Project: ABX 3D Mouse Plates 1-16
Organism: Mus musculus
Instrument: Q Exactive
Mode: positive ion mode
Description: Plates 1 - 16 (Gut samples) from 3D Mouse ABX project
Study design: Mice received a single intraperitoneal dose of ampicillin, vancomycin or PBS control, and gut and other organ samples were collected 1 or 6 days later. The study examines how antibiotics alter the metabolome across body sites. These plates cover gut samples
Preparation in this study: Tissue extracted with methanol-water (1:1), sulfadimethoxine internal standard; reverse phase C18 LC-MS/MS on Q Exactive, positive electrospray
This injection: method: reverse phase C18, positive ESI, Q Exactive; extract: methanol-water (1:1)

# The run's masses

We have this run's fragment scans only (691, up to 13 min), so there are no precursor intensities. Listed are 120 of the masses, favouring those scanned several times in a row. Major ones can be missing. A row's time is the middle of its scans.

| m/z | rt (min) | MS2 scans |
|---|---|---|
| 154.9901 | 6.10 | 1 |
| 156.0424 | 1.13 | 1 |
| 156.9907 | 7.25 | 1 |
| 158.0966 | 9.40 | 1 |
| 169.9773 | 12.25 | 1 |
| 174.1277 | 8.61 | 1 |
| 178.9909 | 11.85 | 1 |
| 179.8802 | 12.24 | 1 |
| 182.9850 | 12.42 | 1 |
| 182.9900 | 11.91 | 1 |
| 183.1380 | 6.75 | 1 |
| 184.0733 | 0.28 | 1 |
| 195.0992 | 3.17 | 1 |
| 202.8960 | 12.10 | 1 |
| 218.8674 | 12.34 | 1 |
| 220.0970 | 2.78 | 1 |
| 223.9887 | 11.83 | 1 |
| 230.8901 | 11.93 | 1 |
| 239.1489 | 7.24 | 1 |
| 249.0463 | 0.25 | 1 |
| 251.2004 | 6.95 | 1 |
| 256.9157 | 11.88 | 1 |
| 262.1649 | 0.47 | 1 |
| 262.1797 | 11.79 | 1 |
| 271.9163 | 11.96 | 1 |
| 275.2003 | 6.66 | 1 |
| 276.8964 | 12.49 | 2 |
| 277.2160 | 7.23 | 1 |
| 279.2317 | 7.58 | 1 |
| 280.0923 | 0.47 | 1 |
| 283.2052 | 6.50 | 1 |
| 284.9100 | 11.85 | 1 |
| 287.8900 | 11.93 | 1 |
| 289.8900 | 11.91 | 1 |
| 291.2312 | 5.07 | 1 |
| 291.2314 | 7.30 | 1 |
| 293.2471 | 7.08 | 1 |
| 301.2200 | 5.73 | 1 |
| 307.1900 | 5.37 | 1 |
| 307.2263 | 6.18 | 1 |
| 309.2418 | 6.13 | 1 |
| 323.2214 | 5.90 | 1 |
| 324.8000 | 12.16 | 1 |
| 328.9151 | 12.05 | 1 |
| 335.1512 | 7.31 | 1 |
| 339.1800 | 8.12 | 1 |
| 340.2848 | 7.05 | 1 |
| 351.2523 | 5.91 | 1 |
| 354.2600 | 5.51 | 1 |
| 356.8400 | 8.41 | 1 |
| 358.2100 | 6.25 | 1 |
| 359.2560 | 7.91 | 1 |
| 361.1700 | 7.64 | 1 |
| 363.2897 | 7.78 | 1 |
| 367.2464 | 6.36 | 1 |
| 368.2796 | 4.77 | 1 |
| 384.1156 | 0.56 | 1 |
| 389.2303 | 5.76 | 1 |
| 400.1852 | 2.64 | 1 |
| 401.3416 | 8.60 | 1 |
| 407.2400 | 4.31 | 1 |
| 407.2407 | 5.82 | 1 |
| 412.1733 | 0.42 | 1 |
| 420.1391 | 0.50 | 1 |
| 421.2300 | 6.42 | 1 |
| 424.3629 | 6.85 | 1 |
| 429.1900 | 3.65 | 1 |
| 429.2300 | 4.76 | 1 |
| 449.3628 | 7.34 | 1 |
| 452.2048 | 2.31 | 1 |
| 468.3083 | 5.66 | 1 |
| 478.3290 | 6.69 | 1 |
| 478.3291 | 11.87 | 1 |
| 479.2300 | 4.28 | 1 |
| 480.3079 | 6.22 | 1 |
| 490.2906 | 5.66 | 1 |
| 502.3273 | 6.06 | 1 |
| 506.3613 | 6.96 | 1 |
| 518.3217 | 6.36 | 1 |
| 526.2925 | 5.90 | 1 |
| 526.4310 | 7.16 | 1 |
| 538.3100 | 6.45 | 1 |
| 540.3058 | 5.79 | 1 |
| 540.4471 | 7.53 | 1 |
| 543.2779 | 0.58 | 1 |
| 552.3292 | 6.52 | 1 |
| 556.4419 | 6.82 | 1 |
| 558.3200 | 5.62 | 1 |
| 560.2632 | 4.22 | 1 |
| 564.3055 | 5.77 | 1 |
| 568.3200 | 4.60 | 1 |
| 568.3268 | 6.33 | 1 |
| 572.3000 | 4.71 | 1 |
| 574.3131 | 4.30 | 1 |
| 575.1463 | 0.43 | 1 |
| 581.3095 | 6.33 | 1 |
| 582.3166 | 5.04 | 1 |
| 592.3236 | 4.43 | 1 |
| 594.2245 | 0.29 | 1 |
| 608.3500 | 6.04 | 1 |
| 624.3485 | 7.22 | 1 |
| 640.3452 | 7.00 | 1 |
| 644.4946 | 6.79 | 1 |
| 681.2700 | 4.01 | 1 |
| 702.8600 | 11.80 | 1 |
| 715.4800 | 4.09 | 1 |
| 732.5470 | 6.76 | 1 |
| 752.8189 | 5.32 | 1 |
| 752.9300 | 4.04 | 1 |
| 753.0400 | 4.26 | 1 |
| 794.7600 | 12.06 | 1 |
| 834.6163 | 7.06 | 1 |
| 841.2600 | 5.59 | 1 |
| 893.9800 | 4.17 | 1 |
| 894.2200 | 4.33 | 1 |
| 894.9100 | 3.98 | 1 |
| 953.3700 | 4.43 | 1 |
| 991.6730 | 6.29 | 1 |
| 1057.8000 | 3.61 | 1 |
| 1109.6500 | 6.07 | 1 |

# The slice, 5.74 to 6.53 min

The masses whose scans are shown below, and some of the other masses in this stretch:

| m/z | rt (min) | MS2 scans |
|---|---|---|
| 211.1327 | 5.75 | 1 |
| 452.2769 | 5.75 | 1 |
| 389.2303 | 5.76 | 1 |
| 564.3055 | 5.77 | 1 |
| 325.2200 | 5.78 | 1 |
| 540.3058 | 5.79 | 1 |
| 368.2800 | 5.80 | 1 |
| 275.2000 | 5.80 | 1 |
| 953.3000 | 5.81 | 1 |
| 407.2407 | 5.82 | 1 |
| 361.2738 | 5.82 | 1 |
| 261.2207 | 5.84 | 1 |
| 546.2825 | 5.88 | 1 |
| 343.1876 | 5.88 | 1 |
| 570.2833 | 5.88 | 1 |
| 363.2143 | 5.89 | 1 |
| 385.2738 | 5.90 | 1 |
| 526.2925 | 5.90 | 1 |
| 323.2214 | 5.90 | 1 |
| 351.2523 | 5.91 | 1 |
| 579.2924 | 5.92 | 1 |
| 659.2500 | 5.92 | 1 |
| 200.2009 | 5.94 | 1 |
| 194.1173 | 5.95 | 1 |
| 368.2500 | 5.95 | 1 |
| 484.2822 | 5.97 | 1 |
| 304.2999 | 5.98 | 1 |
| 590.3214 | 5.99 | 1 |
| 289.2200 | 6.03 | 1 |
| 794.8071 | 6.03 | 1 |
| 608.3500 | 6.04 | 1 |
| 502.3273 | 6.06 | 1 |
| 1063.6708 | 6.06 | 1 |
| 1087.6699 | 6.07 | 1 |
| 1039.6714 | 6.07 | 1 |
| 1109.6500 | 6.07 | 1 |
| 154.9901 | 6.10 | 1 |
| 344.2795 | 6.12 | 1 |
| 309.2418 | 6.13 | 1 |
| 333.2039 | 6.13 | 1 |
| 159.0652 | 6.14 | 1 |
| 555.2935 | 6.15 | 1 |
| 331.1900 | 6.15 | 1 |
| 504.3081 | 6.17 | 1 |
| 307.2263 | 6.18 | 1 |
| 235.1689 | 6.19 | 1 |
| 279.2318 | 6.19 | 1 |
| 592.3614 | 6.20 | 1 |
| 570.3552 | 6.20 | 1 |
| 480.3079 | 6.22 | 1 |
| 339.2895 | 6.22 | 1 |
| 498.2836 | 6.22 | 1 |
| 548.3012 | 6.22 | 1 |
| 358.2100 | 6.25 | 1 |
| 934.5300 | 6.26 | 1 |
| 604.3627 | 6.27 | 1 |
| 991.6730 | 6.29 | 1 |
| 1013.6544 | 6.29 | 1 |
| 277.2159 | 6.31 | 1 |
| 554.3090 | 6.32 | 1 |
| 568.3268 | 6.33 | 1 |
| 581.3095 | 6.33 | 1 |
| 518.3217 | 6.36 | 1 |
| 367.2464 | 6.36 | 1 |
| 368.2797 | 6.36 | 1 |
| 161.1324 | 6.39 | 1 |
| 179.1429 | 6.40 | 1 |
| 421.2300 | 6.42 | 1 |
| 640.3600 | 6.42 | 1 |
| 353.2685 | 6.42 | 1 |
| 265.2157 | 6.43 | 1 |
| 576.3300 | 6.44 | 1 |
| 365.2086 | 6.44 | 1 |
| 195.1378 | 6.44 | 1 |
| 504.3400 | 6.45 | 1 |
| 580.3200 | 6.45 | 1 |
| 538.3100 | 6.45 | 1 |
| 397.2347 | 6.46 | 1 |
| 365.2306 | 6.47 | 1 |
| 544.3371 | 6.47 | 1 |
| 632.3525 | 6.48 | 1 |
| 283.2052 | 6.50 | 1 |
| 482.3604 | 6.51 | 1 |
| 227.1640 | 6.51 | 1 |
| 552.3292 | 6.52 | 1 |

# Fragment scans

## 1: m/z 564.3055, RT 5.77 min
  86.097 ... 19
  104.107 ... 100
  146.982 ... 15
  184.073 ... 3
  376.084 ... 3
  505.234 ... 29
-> Tentatively the lipid LPC 20:5 (C28H48NO7P, [M+Na]+).
Annotated peaks: m/z 505.234 C25H39NaO7P+; m/z 146.982 C2H5NaO4P+; m/z 104.107 C5H14NO+; m/z 86.097 C5H12N+

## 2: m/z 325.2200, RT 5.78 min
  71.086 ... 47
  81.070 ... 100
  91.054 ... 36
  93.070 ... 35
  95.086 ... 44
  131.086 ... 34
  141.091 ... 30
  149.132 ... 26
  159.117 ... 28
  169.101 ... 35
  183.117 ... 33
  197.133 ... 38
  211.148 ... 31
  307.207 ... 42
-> Candidate ion formulas, none certain: C19H33O2S+ 0.74. Assuming C19H33O2S+: peaks explained: 211.148 C16H19+, 169.101 C13H13+, 159.117 C12H15+, 149.132 C11H17+, 141.091 C8H13O2+, 131.086 C10H11+, 95.086 C7H11+, 93.070 C7H9+, 91.054 C7H7+, 81.070 C6H9+, 71.086 C5H11+. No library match.

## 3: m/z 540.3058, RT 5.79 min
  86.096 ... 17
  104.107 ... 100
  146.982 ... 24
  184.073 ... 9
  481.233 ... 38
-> Ion C26H48NNaO7P+, likely [M+Na]+ of C26H48NO7P; structure open. Likely class: Glycerophospholipids.
Annotated peaks: m/z 481.233 C23H39NaO7P+; m/z 146.982 C2H5NaO4P+; m/z 104.107 C5H14NO+; m/z 86.096 C5H12N+

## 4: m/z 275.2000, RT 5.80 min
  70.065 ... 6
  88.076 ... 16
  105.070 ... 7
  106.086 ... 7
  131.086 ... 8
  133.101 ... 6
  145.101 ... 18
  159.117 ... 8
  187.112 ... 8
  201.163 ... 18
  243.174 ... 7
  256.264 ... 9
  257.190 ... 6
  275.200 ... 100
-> Precursor loses H2O to 257.190, CH4O to 243.174. By mass alone: 159.117 C12H15+, 145.101 C11H13+, 133.101 C10H13+, 131.086 C10H11+, 105.070 C8H9+, 70.065 C4H8N+. Commonly read as 70.065 (proline immonium), though other structures fit. No formula scored well. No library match.

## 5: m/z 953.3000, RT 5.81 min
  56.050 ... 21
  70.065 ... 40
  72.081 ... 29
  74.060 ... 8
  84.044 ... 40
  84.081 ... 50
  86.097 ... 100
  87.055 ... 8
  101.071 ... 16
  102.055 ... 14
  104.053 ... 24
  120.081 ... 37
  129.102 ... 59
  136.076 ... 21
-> By mass alone: 136.076 C8H10NO+, 129.102 C6H13N2O+, 120.081 C8H10N+, 102.055 C4H8NO2+, 101.071 C4H9N2O+, 87.055 C3H7N2O+, 86.097 C5H12N+, 84.081 C5H10N+, 84.044 C4H6NO+, 74.060 C3H8NO+, 72.081 C4H10N+, 70.065 C4H8N+, 56.050 C3H6N+. Commonly read as 136.076 (tyrosine immonium), 120.081 (phenylalanine immonium), 86.097 (leucine or isoleucine immonium), though other structures fit. No formula scored well. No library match.

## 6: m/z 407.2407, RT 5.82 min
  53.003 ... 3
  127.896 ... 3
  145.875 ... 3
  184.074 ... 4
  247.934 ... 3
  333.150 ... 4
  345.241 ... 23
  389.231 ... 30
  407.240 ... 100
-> Best ion formula, uncertain: C21H36NaO6+.
Annotated peaks: m/z 407.240 precursor; m/z 389.231 C21H34NaO5+; m/z 345.241 C20H34NaO3+; m/z 53.003 C3HO+

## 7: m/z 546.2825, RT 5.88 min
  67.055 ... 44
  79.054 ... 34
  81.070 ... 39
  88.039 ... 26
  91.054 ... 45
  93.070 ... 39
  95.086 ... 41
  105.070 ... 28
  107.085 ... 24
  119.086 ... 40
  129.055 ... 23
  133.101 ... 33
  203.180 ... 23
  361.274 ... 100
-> Tentatively the lipid LPS 20:4 (C26H44NO9P, [M+H]+).
Annotated peaks: m/z 361.274 C23H37O3+; m/z 203.180 C15H23+; m/z 133.101 C10H13+; m/z 129.055 C6H9O3+; m/z 119.086 C9H11+; m/z 107.085 C8H11+; m/z 105.070 C8H9+; m/z 95.086 C7H11+; m/z 93.070 C7H9+; m/z 91.054 C7H7+; m/z 88.039 C3H6NO2+; m/z 81.070 C6H9+; m/z 79.054 C6H7+; m/z 67.055 C5H7+

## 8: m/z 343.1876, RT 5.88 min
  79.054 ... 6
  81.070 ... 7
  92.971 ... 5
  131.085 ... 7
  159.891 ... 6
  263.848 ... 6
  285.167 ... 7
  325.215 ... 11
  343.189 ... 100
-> Ion formula C19H28NaO4+; adduct and structure open. Another ion of the same compound would help confirm this.

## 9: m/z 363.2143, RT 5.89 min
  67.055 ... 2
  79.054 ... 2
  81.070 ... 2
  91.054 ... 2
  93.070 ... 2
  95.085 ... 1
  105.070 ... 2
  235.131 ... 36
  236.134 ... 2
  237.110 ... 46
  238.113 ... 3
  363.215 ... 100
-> Ion C19H32NaO5+, likely [M+Na]+ of C19H32O5; structure open.
Annotated peaks: m/z 363.215 precursor; m/z 237.110 C11H18NaO4+; m/z 235.131 C12H20NaO3+; m/z 91.054 C7H7+; m/z 67.055 C5H7+

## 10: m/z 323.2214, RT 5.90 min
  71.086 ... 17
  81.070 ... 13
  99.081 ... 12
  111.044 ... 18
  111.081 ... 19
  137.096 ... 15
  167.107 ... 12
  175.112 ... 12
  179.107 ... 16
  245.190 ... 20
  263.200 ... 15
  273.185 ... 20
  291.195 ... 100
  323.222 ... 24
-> Ion C19H31O4+, likely [M+H]+ of C19H30O4; structure open.
Annotated peaks: m/z 323.222 precursor; m/z 291.195 C18H27O3+; m/z 273.185 C18H25O2+; m/z 263.200 C17H27O2+; m/z 245.190 C17H25O+; m/z 179.107 C11H15O2+; m/z 175.112 C12H15O+; m/z 167.107 C10H15O2+; m/z 137.096 C9H13O+; m/z 111.081 C7H11O+; m/z 111.044 C6H7O2+; m/z 99.081 C6H11O+; m/z 81.070 C6H9+; m/z 71.086 C5H11+

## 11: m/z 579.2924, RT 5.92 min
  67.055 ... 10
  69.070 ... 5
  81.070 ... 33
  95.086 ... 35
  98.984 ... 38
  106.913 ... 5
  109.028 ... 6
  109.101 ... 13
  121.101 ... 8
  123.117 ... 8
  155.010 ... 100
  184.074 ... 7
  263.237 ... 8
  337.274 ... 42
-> Best ion formula, uncertain: C27H48O11P+. Likely class: Glycerophospholipids.
Annotated peaks: m/z 337.274 C21H37O3+; m/z 263.237 C18H31O+; m/z 155.010 C3H8O5P+; m/z 123.117 C9H15+; m/z 121.101 C9H13+; m/z 109.101 C8H13+; m/z 109.028 C6H5O2+; m/z 98.984 H4O4P+; m/z 95.086 C7H11+; m/z 81.070 C6H9+; m/z 69.070 C5H9+; m/z 67.055 C5H7+

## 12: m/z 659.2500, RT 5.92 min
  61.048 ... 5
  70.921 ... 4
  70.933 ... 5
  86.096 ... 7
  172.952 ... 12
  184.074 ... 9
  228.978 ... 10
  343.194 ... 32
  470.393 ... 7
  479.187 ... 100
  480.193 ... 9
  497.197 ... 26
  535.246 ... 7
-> Precursor loses C6H10O5 to 497.197, C6H12O6 to 479.187. By mass alone: 86.096 C5H12N+. No formula scored well. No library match.

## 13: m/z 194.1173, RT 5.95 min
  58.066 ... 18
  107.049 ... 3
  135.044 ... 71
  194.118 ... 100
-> [M]+ of C11H16NO2; best candidate, uncertain: (4-carboxyphenyl)methyl-trimethylazanium, C[N+](C)(C)Cc1ccc(C(=O)O)cc1.
Ranked candidates for C11H16NO2 [M]+: (4-carboxyphenyl)methyl-trimethylazanium, C[N+](C)(C)Cc1ccc(C(=O)O)cc1 0.58; (3-carboxyphenyl)methyl-trimethylazanium, C[N+](C)(C)Cc1cccc(C(=O)O)c1 0.06; not listed 0.36
Annotated peaks: m/z 194.118 precursor; m/z 135.044 C8H7O2+; m/z 107.049 C7H7O+; m/z 58.066 C3H8N+

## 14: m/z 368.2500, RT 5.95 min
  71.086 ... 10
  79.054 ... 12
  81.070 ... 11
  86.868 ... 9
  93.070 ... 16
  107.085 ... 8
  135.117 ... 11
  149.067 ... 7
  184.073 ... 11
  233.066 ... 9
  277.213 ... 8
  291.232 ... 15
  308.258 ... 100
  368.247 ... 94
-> By mass alone: 135.117 C10H15+, 107.085 C8H11+, 93.070 C7H9+, 81.070 C6H9+, 79.054 C6H7+, 71.086 C5H11+. No formula scored well. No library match.

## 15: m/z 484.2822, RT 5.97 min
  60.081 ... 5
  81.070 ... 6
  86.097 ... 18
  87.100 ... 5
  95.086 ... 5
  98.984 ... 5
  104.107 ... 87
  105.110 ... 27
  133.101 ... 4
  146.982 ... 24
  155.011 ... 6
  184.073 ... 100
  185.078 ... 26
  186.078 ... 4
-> Best ion formula, uncertain: C23H44NNaO6P+. A better scan would help confirm this.
Annotated peaks: m/z 146.982 C2H5NaO4P+; m/z 133.101 C10H13+; m/z 104.107 C5H14NO+; m/z 95.086 C7H11+; m/z 86.097 C5H12N+; m/z 81.070 C6H9+; m/z 60.081 C3H10N+

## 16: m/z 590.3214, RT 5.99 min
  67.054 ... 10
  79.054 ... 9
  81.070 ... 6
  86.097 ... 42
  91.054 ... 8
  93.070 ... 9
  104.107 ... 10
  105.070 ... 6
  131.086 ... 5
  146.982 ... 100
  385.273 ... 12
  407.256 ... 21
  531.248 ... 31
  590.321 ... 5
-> Tentatively the lipid LPC 22:6 (C30H50NO7P, [M+Na]+).
Annotated peaks: m/z 590.321 precursor; m/z 531.248 C27H41NaO7P+; m/z 146.982 C2H5NaO4P+; m/z 131.086 C10H11+; m/z 105.070 C8H9+; m/z 104.107 C5H14NO+; m/z 93.070 C7H9+; m/z 91.054 C7H7+; m/z 86.097 C5H12N+; m/z 81.070 C6H9+; m/z 79.054 C6H7+; m/z 67.054 C5H7+

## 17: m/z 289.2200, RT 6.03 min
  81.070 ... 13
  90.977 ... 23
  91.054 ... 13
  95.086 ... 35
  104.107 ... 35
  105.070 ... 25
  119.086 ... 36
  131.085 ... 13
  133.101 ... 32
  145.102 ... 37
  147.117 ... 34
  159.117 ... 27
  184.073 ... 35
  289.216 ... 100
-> By mass alone: 104.107 C5H14NO+, 81.070 C6H9+. Commonly read as 104.107 (choline), though other structures fit. No formula scored well. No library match.

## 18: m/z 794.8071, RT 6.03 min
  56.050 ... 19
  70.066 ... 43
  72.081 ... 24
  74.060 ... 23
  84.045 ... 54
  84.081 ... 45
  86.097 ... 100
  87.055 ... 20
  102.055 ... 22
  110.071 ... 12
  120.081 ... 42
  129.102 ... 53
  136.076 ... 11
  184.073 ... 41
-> By mass alone: 136.076 C8H10NO+, 120.081 C8H10N+, 110.071 C5H8N3+, 102.055 C4H8NO2+, 87.055 C3H7N2O+, 86.097 C5H12N+, 84.081 C5H10N+, 84.045 C4H6NO+, 74.060 C3H8NO+, 72.081 C4H10N+, 70.066 C4H8N+, 56.050 C3H6N+. Commonly read as 120.081 (phenylalanine immonium), 84.081 (lysine or pipecolate immonium), 84.045 (glutamate or glutamine fragment), though other structures fit. No formula scored well. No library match.

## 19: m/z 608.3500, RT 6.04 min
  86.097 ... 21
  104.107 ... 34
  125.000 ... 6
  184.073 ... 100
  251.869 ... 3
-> By mass alone: 104.107 C5H14NO+, 86.097 C5H12N+. Commonly read as 104.107 (choline), though other structures fit. No formula scored well. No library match.

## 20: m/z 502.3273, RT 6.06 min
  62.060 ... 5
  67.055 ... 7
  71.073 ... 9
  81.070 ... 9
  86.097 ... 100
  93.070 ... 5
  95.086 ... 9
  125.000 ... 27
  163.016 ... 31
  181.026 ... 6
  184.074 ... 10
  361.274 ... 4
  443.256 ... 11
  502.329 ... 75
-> Ion C26H49NO6P+, likely [M+H]+ of C26H48NO6P; structure open. Likely class: Glycerophospholipids.
Annotated peaks: m/z 502.329 precursor; m/z 443.256 C23H40O6P+; m/z 361.274 C23H37O3+; m/z 184.074 C5H15NO4P+; m/z 181.026 C5H10O5P+; m/z 163.016 C5H8O4P+; m/z 125.000 C2H6O4P+; m/z 95.086 C7H11+; m/z 93.070 C7H9+; m/z 86.097 C5H12N+; m/z 81.070 C6H9+; m/z 67.055 C5H7+; m/z 62.060 C2H8NO+

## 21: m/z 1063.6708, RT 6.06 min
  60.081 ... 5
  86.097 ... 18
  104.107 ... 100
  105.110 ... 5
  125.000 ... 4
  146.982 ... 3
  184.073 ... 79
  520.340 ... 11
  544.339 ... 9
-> Tentatively the lipid LPC 19:3 (C27H50NO7P, [2M+H]+). Another ion of the same compound would help confirm this.
Annotated peaks: m/z 184.073 C5H15NO4P+; m/z 125.000 C2H6O4P+; m/z 104.107 C5H14NO+; m/z 86.097 C5H12N+; m/z 60.081 C3H10N+

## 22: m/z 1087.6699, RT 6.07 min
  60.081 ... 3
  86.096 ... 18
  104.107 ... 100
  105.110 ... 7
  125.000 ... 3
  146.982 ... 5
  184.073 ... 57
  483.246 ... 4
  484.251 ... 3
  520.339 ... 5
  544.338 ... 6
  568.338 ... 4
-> Best ion formula, uncertain: C56H101N2O14P2+.
Annotated peaks: m/z 184.073 C5H15NO4P+; m/z 104.107 C5H14NO+; m/z 86.096 C5H12N+

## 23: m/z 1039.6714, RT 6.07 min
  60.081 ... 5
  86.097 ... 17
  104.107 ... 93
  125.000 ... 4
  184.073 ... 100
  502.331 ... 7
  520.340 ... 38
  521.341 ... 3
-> Best ion formula, uncertain: C52H101N2O14P2+. Likely class: Glycerophospholipids.
Annotated peaks: m/z 184.073 C5H15NO4P+; m/z 125.000 C2H6O4P+; m/z 104.107 C5H14NO+; m/z 86.097 C5H12N+; m/z 60.081 C3H10N+

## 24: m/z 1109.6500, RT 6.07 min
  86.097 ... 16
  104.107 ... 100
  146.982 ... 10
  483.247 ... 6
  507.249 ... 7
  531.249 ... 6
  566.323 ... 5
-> Best ion formula, uncertain: C56H100N2NaO14P2+.
Annotated peaks: m/z 146.982 C2H5NaO4P+; m/z 104.107 C5H14NO+; m/z 86.097 C5H12N+

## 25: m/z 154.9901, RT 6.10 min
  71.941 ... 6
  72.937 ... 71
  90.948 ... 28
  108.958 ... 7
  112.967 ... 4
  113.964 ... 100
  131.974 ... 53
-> Likely inorganic or metal-containing ion.

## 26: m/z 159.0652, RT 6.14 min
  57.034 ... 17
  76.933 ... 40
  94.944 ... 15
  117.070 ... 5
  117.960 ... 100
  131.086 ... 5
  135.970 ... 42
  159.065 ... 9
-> Likely inorganic or metal-containing ion.

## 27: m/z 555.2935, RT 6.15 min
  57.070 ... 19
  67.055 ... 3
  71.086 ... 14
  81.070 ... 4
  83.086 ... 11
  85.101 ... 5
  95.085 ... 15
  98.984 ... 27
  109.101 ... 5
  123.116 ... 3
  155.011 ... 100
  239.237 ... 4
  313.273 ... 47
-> Likely the lipid LPI 16:0 (C25H49O12P, [M+H-H2O]+).
Annotated peaks: m/z 313.273 C19H37O3+; m/z 239.237 C16H31O+; m/z 155.011 C3H8O5P+; m/z 109.101 C8H13+; m/z 98.984 H4O4P+; m/z 95.085 C7H11+; m/z 85.101 C6H13+; m/z 83.086 C6H11+; m/z 71.086 C5H11+; m/z 57.070 C4H9+

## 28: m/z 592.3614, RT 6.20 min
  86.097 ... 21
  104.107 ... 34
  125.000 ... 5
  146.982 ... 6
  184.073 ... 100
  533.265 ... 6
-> Best ion formula, uncertain: C29H55NO9P+.
Annotated peaks: m/z 184.073 C5H15NO4P+; m/z 125.000 C2H6O4P+; m/z 104.107 C5H14NO+; m/z 86.097 C5H12N+

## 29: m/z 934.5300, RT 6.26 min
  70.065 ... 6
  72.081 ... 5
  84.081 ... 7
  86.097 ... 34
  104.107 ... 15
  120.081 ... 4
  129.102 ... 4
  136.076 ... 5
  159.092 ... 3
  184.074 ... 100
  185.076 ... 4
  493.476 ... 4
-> By mass alone: 136.076 C8H10NO+, 104.107 C5H14NO+, 86.097 C5H12N+, 84.081 C5H10N+, 70.065 C4H8N+. No formula scored well. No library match.

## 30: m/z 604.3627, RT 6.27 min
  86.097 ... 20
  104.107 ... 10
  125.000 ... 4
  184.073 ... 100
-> Ion formula C30H55NO9P+; adduct and structure open. Likely class: Glycerophospholipids.
Annotated peaks: m/z 184.073 C5H15NO4P+; m/z 104.107 C5H14NO+; m/z 86.097 C5H12N+

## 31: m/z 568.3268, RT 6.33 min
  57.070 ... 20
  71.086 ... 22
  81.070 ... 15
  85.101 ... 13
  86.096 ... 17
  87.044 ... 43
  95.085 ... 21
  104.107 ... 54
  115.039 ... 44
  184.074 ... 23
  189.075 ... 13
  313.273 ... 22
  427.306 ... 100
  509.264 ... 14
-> Ion formula C26H51NO10P+; adduct and structure open.
Annotated peaks: m/z 427.306 C24H43O6+; m/z 313.273 C19H37O3+; m/z 189.075 C8H13O5+; m/z 184.074 C5H15NO4P+; m/z 115.039 C5H7O3+; m/z 104.107 C5H14NO+; m/z 95.085 C7H11+; m/z 87.044 C4H7O2+; m/z 86.096 C5H12N+; m/z 85.101 C6H13+; m/z 81.070 C6H9+; m/z 71.086 C5H11+; m/z 57.070 C4H9+

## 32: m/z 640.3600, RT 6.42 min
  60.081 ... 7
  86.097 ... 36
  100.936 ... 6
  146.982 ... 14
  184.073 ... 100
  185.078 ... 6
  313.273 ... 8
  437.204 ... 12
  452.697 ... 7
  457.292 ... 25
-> By mass alone: 86.097 C5H12N+, 60.081 C3H10N+. No formula scored well. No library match.

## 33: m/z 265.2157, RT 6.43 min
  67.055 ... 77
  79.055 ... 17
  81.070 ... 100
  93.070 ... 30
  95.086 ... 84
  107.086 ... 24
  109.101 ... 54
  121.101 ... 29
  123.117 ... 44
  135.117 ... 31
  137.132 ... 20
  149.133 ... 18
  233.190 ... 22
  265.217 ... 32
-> Ion formula C17H29O2+; adduct and structure open.
Annotated peaks: m/z 265.217 precursor; m/z 233.190 C16H25O+; m/z 149.133 C11H17+; m/z 137.132 C10H17+; m/z 135.117 C10H15+; m/z 123.117 C9H15+; m/z 121.101 C9H13+; m/z 109.101 C8H13+; m/z 107.086 C8H11+; m/z 95.086 C7H11+; m/z 93.070 C7H9+; m/z 81.070 C6H9+; m/z 79.055 C6H7+; m/z 67.055 C5H7+

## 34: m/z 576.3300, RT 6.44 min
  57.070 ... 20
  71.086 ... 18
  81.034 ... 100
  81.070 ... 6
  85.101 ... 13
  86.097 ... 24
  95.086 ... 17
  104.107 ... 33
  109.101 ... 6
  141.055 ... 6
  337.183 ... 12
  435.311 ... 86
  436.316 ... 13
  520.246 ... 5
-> Ion C28H51NO9P+, likely [M+H]+ of C28H50NO9P; structure open.
Ranked candidates for C28H50NO9P [M+H]+: CCCCCCCCCCCCCCCC(=O)OCC(COP(=O)(O)OCCN)OC(=O)CCc1ccco1 (in silico) 0.20; not listed 0.80
Annotated peaks: m/z 435.311 C26H43O5+; m/z 141.055 C7H9O3+; m/z 109.101 C8H13+; m/z 104.107 C5H14NO+; m/z 95.086 C7H11+; m/z 86.097 C5H12N+; m/z 85.101 C6H13+; m/z 81.070 C6H9+; m/z 81.034 C5H5O+; m/z 71.086 C5H11+; m/z 57.070 C4H9+

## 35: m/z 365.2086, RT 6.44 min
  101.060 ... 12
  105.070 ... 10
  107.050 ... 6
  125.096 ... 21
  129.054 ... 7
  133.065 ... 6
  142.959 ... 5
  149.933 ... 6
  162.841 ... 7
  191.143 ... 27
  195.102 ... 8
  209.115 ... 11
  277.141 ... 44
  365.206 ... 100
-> By mass alone: 125.096 C8H13O+, 107.050 C7H7O+, 105.070 C8H9+, 101.060 C5H9O2+. No formula scored well. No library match.

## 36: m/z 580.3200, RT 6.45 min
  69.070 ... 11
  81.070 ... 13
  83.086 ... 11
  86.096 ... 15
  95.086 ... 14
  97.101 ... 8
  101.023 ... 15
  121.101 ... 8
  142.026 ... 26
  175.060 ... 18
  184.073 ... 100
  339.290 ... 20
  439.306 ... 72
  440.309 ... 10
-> By mass alone: 121.101 C9H13+, 101.023 C4H5O3+, 97.101 C7H13+, 95.086 C7H11+, 86.096 C5H12N+, 83.086 C6H11+, 81.070 C6H9+, 69.070 C5H9+. No formula scored well. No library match.

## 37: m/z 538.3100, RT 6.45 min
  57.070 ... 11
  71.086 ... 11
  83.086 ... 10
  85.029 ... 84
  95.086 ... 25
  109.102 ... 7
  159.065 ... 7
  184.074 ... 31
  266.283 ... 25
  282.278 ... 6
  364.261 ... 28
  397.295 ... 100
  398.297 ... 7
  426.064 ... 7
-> Ion formula C25H49NO9P+; adduct and structure open.
Annotated peaks: m/z 397.295 C23H41O5+; m/z 364.261 C18H39NO4P+; m/z 282.278 C18H36NO+; m/z 266.283 C18H36N+; m/z 184.074 C5H15NO4P+; m/z 159.065 C7H11O4+; m/z 109.102 C8H13+; m/z 95.086 C7H11+; m/z 85.029 C4H5O2+; m/z 83.086 C6H11+; m/z 71.086 C5H11+; m/z 57.070 C4H9+

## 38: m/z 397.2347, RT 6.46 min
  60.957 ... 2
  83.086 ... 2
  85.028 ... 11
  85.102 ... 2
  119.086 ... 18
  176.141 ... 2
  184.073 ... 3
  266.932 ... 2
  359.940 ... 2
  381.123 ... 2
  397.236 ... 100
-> Best ion formula, uncertain: C23H34NaO4+. Another ion of the same compound would help confirm this.
Annotated peaks: m/z 397.236 precursor; m/z 119.086 C9H11+; m/z 85.102 C6H13+; m/z 85.028 C4H5O2+; m/z 83.086 C6H11+

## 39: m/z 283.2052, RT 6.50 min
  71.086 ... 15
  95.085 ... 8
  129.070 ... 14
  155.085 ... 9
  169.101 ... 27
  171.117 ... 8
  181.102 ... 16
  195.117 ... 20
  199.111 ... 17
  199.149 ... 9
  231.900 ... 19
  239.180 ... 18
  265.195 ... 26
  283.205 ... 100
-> Ion formula C20H27O+; adduct and structure open.
Annotated peaks: m/z 283.205 precursor; m/z 265.195 C20H25+; m/z 239.180 C18H23+; m/z 199.149 C15H19+; m/z 199.111 C14H15O+; m/z 195.117 C15H15+; m/z 181.102 C14H13+; m/z 171.117 C13H15+; m/z 169.101 C13H13+; m/z 155.085 C12H11+; m/z 129.070 C10H9+; m/z 95.085 C7H11+; m/z 71.086 C5H11+

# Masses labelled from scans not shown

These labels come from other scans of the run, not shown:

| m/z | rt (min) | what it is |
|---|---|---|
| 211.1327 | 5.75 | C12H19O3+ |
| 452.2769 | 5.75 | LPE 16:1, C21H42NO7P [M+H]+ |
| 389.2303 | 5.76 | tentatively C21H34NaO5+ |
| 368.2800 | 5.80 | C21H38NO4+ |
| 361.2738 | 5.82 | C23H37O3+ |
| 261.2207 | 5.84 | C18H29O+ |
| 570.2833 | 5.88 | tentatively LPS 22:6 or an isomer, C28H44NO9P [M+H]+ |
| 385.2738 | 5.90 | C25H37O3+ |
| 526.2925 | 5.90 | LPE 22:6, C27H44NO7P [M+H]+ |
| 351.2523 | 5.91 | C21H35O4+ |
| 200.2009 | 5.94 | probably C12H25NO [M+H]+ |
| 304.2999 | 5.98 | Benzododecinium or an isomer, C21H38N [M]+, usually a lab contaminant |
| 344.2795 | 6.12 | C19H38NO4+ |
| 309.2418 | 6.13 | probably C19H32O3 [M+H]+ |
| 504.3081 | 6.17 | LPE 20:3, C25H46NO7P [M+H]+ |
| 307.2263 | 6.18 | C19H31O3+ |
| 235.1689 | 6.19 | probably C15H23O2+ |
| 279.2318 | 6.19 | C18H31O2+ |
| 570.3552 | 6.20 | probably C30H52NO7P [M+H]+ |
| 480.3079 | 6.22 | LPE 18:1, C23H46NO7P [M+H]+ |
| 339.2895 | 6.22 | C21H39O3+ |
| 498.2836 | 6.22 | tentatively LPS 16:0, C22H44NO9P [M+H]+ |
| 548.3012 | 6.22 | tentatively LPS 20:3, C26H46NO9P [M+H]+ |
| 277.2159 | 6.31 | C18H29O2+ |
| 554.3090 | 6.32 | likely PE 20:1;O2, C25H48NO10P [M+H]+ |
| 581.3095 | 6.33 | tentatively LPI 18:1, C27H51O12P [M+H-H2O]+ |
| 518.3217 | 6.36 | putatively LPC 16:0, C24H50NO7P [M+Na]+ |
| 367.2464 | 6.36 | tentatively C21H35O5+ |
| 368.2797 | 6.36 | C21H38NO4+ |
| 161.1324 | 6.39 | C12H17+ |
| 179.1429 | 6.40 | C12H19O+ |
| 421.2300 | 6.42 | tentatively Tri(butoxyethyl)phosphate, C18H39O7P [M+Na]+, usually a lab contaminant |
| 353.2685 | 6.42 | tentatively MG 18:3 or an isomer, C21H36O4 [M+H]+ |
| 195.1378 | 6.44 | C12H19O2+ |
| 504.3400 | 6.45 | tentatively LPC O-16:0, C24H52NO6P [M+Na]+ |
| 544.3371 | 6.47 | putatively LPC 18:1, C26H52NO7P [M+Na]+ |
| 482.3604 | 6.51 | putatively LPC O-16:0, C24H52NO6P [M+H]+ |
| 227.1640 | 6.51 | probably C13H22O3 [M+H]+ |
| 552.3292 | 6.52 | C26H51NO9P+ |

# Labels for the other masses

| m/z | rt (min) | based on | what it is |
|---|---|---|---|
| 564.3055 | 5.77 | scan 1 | tentatively LPC 20:5, C28H48NO7P [M+Na]+ |
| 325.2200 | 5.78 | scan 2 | unassigned |
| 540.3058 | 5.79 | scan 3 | probably C26H48NO7P [M+Na]+ |
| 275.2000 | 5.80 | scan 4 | unassigned |
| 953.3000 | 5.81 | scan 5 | unassigned |
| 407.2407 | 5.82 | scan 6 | tentatively C21H36NaO6+ |
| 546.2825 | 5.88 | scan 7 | tentatively LPS 20:4, C26H44NO9P [M+H]+ |
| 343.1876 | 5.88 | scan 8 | probably C19H28NaO4+ |
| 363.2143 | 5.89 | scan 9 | probably C19H32O5 [M+Na]+ |
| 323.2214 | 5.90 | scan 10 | probably C19H30O4 [M+H]+ |
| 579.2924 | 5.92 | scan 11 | tentatively C27H48O11P+ |
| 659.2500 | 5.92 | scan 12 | unassigned |
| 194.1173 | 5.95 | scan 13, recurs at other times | tentatively (4-carboxyphenyl)methyl-trimethylazanium, C11H16NO2 [M]+, usually a lab contaminant (perhaps background, or a peak's tail) |
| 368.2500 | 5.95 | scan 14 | unassigned |
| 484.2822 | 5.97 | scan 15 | tentatively C23H44NNaO6P+ |
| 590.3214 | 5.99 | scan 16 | tentatively LPC 22:6, C30H50NO7P [M+Na]+ |
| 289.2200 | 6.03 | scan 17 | unassigned |
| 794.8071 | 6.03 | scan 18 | unassigned |
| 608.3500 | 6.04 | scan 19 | unassigned |
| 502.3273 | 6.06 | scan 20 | probably C26H48NO6P [M+H]+ |
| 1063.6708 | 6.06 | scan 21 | tentatively LPC 19:3, C27H50NO7P [2M+H]+ |
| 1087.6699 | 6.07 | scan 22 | tentatively C56H101N2O14P2+ |
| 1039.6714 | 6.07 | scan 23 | tentatively C52H101N2O14P2+ |
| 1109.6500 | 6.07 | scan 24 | tentatively C56H100N2NaO14P2+ |
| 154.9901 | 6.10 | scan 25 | probably an inorganic or metal-containing ion |
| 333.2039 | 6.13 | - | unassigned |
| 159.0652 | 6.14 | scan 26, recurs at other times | probably an inorganic or metal-containing ion (perhaps background, or a peak's tail) |
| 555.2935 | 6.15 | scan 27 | likely LPI 16:0, C25H49O12P [M+H-H2O]+ |
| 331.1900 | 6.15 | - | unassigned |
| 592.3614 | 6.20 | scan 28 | tentatively C29H55NO9P+ |
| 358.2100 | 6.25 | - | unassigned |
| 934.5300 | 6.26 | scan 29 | unassigned |
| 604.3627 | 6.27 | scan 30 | C30H55NO9P+ |
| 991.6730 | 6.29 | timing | probably [2M+H]+ of the molecule that gives 518.3217 (putatively LPC 16:0) |
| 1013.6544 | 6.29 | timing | probably [2M+Na]+ of the molecule that gives 518.3217 (putatively LPC 16:0) |
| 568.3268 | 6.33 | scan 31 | C26H51NO10P+ |
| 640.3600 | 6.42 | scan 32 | unassigned |
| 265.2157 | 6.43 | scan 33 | C17H29O2+ |
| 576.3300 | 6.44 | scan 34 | probably C28H50NO9P [M+H]+ |
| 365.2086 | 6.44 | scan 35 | unassigned |
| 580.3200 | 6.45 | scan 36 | unassigned |
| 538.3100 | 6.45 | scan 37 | C25H49NO9P+ |
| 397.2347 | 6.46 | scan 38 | tentatively C23H34NaO4+ |
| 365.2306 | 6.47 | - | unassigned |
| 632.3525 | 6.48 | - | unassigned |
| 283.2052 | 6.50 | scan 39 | C20H27O+ |

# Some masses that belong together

- At 6.36 min, 3 masses probably come from one molecule, putatively LPC 16:0 (C24H50NO7P): 518.3217 [M+Na]+, 991.6730 [2M+H]+ and 1013.6544 [2M+Na]+.